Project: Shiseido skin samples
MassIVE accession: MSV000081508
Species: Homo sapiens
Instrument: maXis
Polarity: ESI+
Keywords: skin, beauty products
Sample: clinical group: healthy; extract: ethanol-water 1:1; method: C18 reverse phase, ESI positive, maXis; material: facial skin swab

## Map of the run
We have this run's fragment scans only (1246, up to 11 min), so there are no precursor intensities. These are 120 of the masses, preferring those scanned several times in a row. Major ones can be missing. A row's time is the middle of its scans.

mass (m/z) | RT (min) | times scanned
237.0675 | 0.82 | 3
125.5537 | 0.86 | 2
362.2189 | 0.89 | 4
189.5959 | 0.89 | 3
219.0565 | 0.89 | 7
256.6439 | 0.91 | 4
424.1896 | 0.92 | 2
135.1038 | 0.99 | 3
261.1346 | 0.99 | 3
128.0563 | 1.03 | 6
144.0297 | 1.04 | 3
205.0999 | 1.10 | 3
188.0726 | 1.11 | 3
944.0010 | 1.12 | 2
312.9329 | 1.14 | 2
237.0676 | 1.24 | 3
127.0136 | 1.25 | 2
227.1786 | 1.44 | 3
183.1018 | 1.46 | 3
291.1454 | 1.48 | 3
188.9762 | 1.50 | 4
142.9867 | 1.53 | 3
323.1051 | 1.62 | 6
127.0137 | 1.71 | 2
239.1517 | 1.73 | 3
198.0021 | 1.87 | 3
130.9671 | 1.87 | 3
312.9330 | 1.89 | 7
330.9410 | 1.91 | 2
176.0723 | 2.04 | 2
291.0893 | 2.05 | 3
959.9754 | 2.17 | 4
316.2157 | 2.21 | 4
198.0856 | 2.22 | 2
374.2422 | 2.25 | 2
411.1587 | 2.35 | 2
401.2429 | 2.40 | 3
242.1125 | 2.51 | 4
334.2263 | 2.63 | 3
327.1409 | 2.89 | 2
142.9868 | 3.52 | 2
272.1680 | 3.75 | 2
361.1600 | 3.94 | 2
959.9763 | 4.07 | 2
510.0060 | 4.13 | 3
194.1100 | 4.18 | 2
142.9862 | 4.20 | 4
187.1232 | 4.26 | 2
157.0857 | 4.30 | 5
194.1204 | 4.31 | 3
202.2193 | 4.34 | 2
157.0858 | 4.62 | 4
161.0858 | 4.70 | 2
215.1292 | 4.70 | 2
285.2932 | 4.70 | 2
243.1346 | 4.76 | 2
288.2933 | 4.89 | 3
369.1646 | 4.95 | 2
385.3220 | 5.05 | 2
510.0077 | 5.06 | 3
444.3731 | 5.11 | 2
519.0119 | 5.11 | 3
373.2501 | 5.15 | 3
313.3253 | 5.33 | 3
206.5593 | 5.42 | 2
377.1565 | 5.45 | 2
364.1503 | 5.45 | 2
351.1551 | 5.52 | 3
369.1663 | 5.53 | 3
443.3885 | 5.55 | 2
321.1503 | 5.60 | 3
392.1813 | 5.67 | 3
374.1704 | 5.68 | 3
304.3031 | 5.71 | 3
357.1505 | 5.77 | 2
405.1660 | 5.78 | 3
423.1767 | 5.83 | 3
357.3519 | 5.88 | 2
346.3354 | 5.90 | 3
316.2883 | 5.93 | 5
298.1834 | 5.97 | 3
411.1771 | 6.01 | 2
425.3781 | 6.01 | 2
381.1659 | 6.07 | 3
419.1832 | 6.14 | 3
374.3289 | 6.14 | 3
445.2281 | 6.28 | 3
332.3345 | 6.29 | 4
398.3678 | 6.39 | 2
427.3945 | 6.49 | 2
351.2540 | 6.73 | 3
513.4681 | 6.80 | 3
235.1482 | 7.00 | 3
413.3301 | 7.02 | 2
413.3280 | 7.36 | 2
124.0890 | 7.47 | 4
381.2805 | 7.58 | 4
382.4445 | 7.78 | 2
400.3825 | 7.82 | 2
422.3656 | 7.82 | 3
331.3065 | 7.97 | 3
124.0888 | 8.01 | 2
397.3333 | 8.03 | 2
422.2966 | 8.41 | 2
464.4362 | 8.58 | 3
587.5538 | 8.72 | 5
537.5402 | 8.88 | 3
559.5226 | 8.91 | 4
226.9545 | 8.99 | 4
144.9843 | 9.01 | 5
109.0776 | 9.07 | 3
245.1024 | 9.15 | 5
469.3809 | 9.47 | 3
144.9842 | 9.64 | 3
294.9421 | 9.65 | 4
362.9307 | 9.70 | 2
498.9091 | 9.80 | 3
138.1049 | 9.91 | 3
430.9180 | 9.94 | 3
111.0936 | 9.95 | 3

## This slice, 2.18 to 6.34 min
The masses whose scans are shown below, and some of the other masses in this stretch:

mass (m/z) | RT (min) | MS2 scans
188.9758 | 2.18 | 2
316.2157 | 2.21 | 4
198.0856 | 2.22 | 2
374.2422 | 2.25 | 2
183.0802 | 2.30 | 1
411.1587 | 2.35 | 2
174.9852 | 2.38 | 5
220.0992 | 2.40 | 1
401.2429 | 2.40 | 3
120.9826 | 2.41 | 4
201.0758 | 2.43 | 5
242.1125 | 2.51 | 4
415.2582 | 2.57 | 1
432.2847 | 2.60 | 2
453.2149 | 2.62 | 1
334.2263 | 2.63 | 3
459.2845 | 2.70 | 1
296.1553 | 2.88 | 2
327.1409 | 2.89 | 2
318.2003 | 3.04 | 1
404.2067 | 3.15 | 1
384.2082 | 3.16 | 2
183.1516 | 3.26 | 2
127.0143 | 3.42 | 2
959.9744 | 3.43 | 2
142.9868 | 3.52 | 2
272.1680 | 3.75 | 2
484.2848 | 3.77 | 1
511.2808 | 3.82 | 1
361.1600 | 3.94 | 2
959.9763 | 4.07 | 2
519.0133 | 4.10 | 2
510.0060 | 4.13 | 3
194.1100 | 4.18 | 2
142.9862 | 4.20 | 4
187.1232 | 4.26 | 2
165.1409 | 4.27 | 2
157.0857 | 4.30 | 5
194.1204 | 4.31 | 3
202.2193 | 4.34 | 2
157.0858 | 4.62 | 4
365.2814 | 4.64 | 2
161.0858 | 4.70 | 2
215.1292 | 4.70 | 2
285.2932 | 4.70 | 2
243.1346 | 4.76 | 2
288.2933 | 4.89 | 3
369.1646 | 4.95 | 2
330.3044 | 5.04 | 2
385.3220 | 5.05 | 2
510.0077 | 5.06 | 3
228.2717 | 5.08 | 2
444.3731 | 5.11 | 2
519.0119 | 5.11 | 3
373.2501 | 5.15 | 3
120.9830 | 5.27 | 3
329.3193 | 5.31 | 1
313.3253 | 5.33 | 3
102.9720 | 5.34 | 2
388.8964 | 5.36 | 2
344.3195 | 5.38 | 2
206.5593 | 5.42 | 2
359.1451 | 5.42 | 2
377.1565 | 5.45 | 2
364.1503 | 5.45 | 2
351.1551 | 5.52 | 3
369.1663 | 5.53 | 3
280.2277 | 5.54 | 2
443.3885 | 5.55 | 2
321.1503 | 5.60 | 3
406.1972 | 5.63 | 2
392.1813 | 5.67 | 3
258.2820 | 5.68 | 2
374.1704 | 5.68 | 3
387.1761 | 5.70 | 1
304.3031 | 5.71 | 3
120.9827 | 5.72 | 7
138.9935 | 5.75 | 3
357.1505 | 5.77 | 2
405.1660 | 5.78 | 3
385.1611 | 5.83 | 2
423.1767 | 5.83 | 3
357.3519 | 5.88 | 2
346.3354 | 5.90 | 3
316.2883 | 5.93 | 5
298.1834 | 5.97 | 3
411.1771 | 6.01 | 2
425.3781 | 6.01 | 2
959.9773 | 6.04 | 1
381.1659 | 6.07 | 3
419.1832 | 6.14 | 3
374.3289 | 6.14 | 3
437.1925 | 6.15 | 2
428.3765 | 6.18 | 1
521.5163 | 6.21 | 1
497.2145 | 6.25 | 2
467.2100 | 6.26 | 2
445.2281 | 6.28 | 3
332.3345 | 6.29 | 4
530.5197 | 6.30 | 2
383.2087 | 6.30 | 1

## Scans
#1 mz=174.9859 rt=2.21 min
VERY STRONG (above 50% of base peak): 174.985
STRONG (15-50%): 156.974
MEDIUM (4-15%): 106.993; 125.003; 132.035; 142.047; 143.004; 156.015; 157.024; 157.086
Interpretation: Likely inorganic or metal-containing ion. A better scan would help confirm this.

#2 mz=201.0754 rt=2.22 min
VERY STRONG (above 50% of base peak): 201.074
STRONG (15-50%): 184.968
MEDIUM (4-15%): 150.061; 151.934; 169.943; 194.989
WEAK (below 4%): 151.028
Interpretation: Likely inorganic or metal-containing ion. A better scan would help confirm this.

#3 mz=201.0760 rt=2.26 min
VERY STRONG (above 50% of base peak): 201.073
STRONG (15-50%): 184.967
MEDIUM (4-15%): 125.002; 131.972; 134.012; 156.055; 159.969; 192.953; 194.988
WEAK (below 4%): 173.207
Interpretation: Likely inorganic or metal-containing ion. A better scan would help confirm this.

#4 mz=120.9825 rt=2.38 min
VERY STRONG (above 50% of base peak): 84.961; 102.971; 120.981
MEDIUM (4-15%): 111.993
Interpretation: Likely inorganic or metal-containing ion. A better scan would help confirm this.

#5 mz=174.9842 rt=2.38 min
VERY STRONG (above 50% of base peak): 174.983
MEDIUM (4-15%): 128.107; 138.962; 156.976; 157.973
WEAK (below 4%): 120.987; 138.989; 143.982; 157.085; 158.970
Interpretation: Likely inorganic or metal-containing ion. A better scan would help confirm this.

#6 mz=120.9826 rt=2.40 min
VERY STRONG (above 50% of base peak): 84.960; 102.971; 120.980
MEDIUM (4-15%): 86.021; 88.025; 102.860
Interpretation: Likely inorganic or metal-containing ion. A better scan would help confirm this.

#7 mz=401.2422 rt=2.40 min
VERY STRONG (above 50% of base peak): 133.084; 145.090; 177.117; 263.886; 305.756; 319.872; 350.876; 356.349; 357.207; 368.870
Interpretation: Best ion formula, uncertain: C17H37O10+. A better scan would help confirm this. Some main peaks are unassigned, so the spectrum may be mixed.

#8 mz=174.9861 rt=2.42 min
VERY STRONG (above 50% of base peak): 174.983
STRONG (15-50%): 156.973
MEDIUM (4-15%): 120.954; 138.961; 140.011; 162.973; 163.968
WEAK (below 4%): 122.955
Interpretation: Likely inorganic or metal-containing ion. A better scan would help confirm this.

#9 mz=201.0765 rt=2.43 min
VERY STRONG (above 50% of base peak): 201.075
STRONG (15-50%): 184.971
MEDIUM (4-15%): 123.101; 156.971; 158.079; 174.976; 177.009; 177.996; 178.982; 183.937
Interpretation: Likely inorganic or metal-containing ion. A better scan would help confirm this.

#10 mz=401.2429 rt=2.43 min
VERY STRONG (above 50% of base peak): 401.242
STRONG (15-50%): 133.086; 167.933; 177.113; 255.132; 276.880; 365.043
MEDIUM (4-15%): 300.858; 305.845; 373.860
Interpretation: Best ion formula, uncertain: C17H37O10+. A better scan would help confirm this. Some main peaks are unassigned, so the spectrum may be mixed.

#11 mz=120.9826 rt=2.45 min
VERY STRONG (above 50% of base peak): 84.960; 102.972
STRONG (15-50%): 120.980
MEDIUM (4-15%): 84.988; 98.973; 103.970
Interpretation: Likely inorganic or metal-containing ion. A better scan would help confirm this.

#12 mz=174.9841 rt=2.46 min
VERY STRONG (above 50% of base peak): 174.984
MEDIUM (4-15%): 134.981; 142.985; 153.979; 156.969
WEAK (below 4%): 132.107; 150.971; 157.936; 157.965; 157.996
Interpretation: Likely inorganic or metal-containing ion. A better scan would help confirm this.

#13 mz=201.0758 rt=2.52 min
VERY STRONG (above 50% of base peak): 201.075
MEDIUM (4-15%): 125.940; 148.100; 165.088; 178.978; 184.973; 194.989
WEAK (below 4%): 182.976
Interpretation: Likely inorganic or metal-containing ion. A better scan would help confirm this.

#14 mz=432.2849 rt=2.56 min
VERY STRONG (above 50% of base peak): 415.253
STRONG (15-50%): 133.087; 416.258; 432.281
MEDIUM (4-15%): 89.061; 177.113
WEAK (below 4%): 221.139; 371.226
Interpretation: [M+NH4]+ of C18H38O10, probably Nonaethylene glycol, OCCOCCOCCOCCOCCOCCOCCOCCOCCO. Class: Organooxygen compounds.
Fragment ions:
432.281: C18H42NO10+ precursor
415.253: C18H39O10+ (NH3 lost)
177.113: C8H17O4+ from *CCOCCOCCOCCO
133.087: C6H13O3+ from *CCOCCOCCO
89.061: C4H9O2+ from *CCOCCO
Possible structures for C18H38O10 [M+NH4]+ (probability):
0.87 Nonaethylene glycol, OCCOCCOCCOCCOCCOCCOCCOCCOCCO
0.13 other

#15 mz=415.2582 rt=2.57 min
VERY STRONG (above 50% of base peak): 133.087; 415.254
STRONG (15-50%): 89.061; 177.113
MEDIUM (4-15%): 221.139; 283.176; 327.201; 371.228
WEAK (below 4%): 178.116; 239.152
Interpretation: Elutes with scan 14, and the two masses fit one molecule, C18H38O10, as [M+NH4]+ there and [M+H]+ here. [M+H]+ of C18H38O10, probably Nonaethylene glycol, OCCOCCOCCOCCOCCOCCOCCOCCOCCO. Class: Organooxygen compounds.
Fragment ions:
415.254: C18H39O10+ precursor
371.228: C16H35O9+ (C2H4O lost)
327.201: C14H31O8+ from *OCCOCCOCCOCCOCCOCCOCCO
283.176: C12H27O7+ from *OCCOCCOCCOCCOCCOCCO
239.152: C10H23O6+ from *OCCOCCOCCOCCOCCO
221.139: C10H21O5+ from *CCOCCOCCOCCOCCO
177.113: C8H17O4+ from *CCOCCOCCOCCO
133.087: C6H13O3+ from *CCOCCOCCO
89.061: C4H9O2+ from *CCOCCO
Possible structures for C18H38O10 [M+H]+ (probability):
0.84 Nonaethylene glycol, OCCOCCOCCOCCOCCOCCOCCOCCOCCO
0.16 other

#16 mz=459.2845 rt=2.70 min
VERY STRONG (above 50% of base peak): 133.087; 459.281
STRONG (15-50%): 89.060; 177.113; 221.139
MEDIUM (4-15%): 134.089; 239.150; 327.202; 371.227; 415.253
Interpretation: Level 2: decaethylene glycol | C20H42O11 | [M+H]+ | OCCOCCOCCOCCOCCOCCOCCOCCOCCOCCO A positional isomer or stereoisomer could give the same spectrum.
Fragment ions:
459.281: C20H43O11+ precursor
415.253: C18H39O10+ (C2H4O lost)
371.227: C16H35O9+ from *OCCOCCOCCOCCOCCOCCOCCOCCO
327.202: C14H31O8+ from *OCCOCCOCCOCCOCCOCCOCCO
239.150: C10H23O6+ from *OCCOCCOCCOCCOCCO
221.139: C10H21O5+ from *CCOCCOCCOCCOCCO
177.113: C8H17O4+ from *CCOCCOCCOCCO
133.087: C6H13O3+ from *CCOCCOCCO
89.060: C4H9O2+ from *CCOCCO

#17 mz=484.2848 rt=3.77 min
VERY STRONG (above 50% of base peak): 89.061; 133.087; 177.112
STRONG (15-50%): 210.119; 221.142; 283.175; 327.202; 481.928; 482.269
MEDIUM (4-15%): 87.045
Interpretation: [M+H]+ of C20H41N3O10, probably [N-]=[N+]=NCCOCCOCCOCCOCCOCCOCCOCCOCCOCCO.
Fragment ions:
327.202: C14H31O8+ from *OCCOCCOCCOCCOCCOCCOCCO
283.175: C12H27O7+ from *OCCOCCOCCOCCOCCOCCO
177.112: C8H17O4+ from *CCOCCOCCOCCO
133.087: C6H13O3+ from *CCOCCOCCO
89.061: C4H9O2+ from *CCOCCO
87.045: C4H7O2+
Possible structures for C20H41N3O10 [M+H]+ (probability):
0.71 [N-]=[N+]=NCCOCCOCCOCCOCCOCCOCCOCCOCCOCCO
0.29 other

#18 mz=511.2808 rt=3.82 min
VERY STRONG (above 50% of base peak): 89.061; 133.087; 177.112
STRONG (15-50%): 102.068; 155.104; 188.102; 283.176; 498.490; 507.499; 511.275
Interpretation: Unassigned.

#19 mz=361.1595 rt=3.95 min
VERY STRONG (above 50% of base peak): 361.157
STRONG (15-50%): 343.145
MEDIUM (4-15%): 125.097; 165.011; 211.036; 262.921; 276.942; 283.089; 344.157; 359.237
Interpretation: Best structure, with high confidence: nadifloxacin, CC1CCc2c(N3CCC(O)CC3)c(F)cc3c(=O)c(C(=O)O)cn1c23 (C19H21FN2O4, [M+H]+).
Fragment ions:
361.157: C19H22FN2O4+ precursor
343.145: C19H20FN2O3+ (H2O lost)
283.089: C16H12FN2O2+
125.097: C8H13O+
Possible structures for C19H21FN2O4 [M+H]+ (probability):
1.00 nadifloxacin, CC1CCc2c(N3CCC(O)CC3)c(F)cc3c(=O)c(C(=O)O)cn1c23
0.00 other

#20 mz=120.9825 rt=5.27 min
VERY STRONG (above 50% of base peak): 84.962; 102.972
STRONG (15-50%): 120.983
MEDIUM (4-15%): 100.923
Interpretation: Likely inorganic or metal-containing ion. A better scan would help confirm this.

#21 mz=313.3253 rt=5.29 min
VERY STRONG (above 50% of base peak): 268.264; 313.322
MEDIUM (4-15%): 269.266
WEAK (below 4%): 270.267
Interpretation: Best ion formula, uncertain: C19H41N2O+. A better scan would help confirm this.
Fragment ions:
313.322: C19H41N2O+ precursor
268.264: C17H34NO+ (C2H7N lost)
Possible structures for C19H40N2O [M+H]+ (probability):
0.12 N-[3-(dimethylamino)propyl]tetradecanamide, CCCCCCCCCCCCCC(=O)NCCCN(C)C
0.06 N-[2-(dimethylamino)ethyl]pentadecanamide, CCCCCCCCCCCCCCC(=O)NCCN(C)C
0.82 other

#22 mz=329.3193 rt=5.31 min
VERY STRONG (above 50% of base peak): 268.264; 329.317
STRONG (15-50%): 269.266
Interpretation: C19H41N2O2+; most likely C19H40N2O2 as [M+H]+. No structure assigned.
Fragment ions:
329.317: C19H41N2O2+ precursor
268.264: C17H34NO+ (C2H7NO lost)
Possible structures for C19H40N2O2 [M+H]+ (probability):
0.46 N,N-dimethyl-3-(tetradecanoylamino)propan-1-amine oxide, CCCCCCCCCCCCCC(=O)NCCC[N+](C)(C)[O-]
0.54 other

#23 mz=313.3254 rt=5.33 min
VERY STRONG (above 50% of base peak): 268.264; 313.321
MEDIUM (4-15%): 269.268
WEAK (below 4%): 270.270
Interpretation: Best ion formula, uncertain: C19H41N2O+. A better scan would help confirm this.
Fragment ions:
313.321: C19H41N2O+ precursor
268.264: C17H34NO+ (C2H7N lost)
Possible structures for C19H40N2O [M+H]+ (probability):
0.12 N-[3-(dimethylamino)propyl]tetradecanamide, CCCCCCCCCCCCCC(=O)NCCCN(C)C
0.06 N-[2-(dimethylamino)ethyl]pentadecanamide, CCCCCCCCCCCCCCC(=O)NCCN(C)C
0.82 other

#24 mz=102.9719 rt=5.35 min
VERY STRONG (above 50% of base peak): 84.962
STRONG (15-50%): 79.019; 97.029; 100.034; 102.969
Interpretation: Likely inorganic or metal-containing ion. A better scan would help confirm this.

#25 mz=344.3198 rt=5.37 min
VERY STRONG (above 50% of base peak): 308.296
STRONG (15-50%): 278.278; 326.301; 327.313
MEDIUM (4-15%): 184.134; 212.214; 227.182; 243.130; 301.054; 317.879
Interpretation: Ion formula C20H42NO3+; adduct and structure open. A better scan would help confirm this.
Fragment ions:
308.296: C20H38NO+ (2 H2O lost)
184.134: C10H18NO2+

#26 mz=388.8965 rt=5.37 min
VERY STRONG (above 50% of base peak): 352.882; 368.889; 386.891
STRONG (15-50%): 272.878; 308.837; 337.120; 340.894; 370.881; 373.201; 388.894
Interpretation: Mass differences fit HF to 368.889, CH4S to 340.894.

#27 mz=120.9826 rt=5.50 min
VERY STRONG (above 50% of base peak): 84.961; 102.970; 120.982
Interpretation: Likely inorganic or metal-containing ion. A better scan would help confirm this.

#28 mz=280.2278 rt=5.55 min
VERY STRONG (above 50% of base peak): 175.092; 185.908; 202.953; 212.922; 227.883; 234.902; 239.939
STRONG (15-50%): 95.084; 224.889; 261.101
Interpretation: Best ion formula, uncertain: C15H31NNaO2+. Another ion of the same compound would help confirm this.

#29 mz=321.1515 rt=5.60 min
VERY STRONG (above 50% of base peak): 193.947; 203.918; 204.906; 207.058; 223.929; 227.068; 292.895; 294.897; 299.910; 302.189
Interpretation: No confident match or formula.

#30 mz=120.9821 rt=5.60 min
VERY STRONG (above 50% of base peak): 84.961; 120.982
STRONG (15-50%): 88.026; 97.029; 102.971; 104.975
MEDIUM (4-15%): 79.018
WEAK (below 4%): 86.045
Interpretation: Reads as calcium adduct ion (CaCH5O4+). A better scan would help confirm this.

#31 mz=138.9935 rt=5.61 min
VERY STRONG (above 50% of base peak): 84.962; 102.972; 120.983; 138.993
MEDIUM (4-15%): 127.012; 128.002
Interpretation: Reads as calcium adduct ion (CaCH7O5+).

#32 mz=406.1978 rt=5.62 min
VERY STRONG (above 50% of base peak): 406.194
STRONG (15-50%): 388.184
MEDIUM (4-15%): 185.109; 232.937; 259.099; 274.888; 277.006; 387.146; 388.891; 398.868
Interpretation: Ranked ion formulas (unconfirmed): C20H28N3O6+, score 0.16; C21H26F2N3O3+, score 0.13.

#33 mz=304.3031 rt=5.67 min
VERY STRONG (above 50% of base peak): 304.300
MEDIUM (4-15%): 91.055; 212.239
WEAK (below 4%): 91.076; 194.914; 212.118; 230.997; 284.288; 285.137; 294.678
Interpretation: Best ion formula, uncertain: C21H38N+.
Fragment ions:
304.300: C21H38N+ precursor
212.239: C14H30N+ (C7H8 lost)
91.055: C7H7+

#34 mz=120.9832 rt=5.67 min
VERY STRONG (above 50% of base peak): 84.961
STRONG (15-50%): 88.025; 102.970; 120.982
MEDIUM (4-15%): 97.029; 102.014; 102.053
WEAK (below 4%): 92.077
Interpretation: Likely inorganic or metal-containing ion. A better scan would help confirm this.

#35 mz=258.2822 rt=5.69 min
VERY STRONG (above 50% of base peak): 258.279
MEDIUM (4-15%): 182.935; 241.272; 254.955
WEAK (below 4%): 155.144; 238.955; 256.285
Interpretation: Best ion formula, uncertain: C16H36NO+. A better scan would help confirm this.

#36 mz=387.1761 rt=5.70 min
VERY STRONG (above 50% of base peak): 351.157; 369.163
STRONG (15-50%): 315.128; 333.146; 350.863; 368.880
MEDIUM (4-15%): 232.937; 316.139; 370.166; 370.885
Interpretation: Mass differences fit H2O to 369.163, 2 H2O to 351.157, 3 H2O to 333.146. Ranked ion formulas (unconfirmed): C17H27N2O8+, score 0.41.

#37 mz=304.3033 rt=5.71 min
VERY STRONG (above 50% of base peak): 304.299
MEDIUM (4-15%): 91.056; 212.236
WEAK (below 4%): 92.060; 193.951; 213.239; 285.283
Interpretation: Ion formula C21H38N+; adduct and structure open. A better scan would help confirm this.
Fragment ions:
304.299: C21H38N+ precursor
212.236: C14H30N+ (C7H8 lost)

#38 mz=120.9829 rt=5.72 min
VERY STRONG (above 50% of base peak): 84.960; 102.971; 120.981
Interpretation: Likely inorganic or metal-containing ion. A better scan would help confirm this.

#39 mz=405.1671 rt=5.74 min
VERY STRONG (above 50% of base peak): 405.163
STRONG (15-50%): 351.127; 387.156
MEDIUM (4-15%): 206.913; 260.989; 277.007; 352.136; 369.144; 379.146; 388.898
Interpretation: Mass differences fit H2O to 387.156, 2 H2O to 369.144.

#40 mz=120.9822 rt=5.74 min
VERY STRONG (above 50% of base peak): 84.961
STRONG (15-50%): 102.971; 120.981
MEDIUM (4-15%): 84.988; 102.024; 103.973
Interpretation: Reads as calcium adduct ion (CaCH5O4+). A better scan would help confirm this.

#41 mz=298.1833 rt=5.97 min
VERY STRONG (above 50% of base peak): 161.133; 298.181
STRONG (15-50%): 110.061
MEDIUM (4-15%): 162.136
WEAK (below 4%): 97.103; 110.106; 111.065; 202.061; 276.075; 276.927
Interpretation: Best structure, with high confidence: ibuprofen piconol, CC(C)Cc1ccc(C(C)C(=O)OCc2ccccn2)cc1 (C19H23NO2, [M+H]+). Class: Prenol lipids.
Fragment ions:
298.181: C19H24NO2+ precursor
161.133: C12H17+ from *C(C)c1ccc(CC(C)C)cc1
110.061: C6H8NO+ from *OCc1ccccn1
Possible structures for C19H23NO2 [M+H]+ (probability):
0.91 ibuprofen piconol, CC(C)Cc1ccc(C(C)C(=O)OCc2ccccn2)cc1
0.09 other

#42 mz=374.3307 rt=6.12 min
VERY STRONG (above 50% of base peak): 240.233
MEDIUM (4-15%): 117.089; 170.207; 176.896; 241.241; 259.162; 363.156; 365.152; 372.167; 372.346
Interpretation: Ranked ion formulas (unconfirmed): C21H44NO4+, score 0.09.

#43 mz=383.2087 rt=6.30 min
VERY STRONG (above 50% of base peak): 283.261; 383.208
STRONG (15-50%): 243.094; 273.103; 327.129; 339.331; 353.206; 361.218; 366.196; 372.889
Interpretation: Unknown.

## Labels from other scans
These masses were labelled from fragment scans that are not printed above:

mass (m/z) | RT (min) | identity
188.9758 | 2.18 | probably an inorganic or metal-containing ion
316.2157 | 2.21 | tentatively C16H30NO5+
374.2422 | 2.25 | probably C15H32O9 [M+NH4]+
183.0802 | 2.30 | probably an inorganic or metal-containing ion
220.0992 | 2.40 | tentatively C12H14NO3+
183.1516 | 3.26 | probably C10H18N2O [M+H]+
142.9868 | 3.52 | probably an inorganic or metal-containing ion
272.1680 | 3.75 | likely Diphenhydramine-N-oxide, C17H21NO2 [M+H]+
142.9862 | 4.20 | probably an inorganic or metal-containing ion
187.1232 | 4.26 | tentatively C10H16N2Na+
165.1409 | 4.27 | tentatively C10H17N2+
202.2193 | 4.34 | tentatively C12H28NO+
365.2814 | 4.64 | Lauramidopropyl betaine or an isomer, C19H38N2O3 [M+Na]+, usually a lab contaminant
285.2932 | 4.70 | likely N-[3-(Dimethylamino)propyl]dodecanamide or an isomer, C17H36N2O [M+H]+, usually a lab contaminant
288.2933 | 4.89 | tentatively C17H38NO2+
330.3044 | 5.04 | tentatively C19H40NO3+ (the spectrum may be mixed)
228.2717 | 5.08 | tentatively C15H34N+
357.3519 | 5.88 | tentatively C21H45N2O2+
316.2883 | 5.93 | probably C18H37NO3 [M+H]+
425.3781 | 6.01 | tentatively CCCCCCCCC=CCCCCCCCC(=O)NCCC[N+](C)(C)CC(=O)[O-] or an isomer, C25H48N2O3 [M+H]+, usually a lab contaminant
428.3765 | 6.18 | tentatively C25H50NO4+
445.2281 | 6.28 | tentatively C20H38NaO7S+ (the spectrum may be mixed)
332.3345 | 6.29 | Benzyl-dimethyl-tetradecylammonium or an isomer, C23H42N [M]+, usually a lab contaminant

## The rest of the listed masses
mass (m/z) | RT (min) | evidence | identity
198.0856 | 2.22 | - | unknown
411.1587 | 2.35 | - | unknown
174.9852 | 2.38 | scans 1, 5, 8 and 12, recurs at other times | probably an inorganic or metal-containing ion (perhaps background, or a peak's tail)
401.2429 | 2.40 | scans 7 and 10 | tentatively C17H37O10+ (the spectrum may be mixed)
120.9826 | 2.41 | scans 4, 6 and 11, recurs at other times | probably an inorganic or metal-containing ion (perhaps background, or a peak's tail)
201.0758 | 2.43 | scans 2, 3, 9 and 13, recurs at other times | probably an inorganic or metal-containing ion (perhaps background, or a peak's tail)
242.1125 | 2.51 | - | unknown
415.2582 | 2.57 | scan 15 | likely Nonaethylene glycol, C18H38O10 [M+H]+, usually a lab contaminant
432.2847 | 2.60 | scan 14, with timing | probably [M+NH4]+ of the molecule that gives 415.2582 (likely Nonaethylene glycol), usually a lab contaminant
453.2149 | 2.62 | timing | probably [M+K]+ of the molecule that gives 415.2582 (likely Nonaethylene glycol), usually a lab contaminant
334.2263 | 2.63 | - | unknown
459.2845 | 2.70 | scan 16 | putatively decaethylene glycol, C20H42O11 [M+H]+, usually a lab contaminant
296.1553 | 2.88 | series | likely an ethoxylated polymer, one of a series with steps of C2H4O
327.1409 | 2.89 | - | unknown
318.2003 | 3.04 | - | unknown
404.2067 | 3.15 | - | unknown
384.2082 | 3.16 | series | likely an ethoxylated polymer, one of a series with steps of C2H4O
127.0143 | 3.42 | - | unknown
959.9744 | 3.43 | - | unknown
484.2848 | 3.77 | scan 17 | likely [N-]=[N+]=NCCOCCOCCOCCOCCOCCOCCOCCOCCOCCO, C20H41N3O10 [M+H]+, usually a lab contaminant
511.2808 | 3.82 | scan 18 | unknown
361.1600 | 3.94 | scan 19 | nadifloxacin, C19H21FN2O4 [M+H]+
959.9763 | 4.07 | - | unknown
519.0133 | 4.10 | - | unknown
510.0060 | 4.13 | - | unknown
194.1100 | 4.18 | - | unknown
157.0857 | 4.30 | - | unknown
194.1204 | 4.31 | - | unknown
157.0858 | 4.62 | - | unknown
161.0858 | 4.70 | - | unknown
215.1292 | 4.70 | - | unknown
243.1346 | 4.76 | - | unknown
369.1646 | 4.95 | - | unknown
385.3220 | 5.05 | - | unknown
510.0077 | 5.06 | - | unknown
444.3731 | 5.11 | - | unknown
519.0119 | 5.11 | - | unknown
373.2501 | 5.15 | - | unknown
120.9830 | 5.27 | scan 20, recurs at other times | probably an inorganic or metal-containing ion (perhaps background, or a peak's tail)
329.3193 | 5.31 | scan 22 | probably C19H40N2O2 [M+H]+
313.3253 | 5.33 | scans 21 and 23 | tentatively C19H41N2O+
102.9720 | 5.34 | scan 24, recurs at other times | probably an inorganic or metal-containing ion (perhaps background, or a peak's tail)
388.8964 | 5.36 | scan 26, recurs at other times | unknown (perhaps background, or a peak's tail)
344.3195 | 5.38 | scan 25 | probably C20H42NO3+
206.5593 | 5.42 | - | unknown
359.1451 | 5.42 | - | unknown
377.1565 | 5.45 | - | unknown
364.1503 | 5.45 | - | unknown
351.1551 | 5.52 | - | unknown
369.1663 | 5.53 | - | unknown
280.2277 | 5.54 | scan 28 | tentatively C15H31NNaO2+
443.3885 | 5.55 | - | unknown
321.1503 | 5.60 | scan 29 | unknown
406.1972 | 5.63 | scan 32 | unknown
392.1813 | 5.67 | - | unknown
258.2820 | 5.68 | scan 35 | tentatively C16H36NO+
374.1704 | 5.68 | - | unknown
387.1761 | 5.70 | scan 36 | unknown
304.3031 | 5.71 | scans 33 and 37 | tentatively C21H38N+
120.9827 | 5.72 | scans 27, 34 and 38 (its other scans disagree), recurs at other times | probably an inorganic or metal-containing ion (perhaps background, or a peak's tail)
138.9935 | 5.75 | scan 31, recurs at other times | probably a calcium adduct ion (perhaps background, or a peak's tail)
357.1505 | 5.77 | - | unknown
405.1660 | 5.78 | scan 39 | unknown
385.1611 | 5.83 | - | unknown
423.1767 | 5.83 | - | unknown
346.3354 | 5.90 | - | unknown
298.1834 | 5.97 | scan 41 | ibuprofen piconol, C19H23NO2 [M+H]+
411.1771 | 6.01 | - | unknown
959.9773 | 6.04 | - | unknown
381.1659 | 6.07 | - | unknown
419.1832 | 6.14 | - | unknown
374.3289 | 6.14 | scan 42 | unknown
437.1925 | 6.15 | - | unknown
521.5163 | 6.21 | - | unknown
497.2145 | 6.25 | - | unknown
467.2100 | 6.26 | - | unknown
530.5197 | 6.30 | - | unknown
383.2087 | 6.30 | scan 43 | unknown

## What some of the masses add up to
- At 2.57 min, 3 masses probably come from one molecule, likely Nonaethylene glycol (C18H38O10), usually a lab contaminant: 415.2582 [M+H]+, 432.2847 [M+NH4]+ and 453.2149 [M+K]+.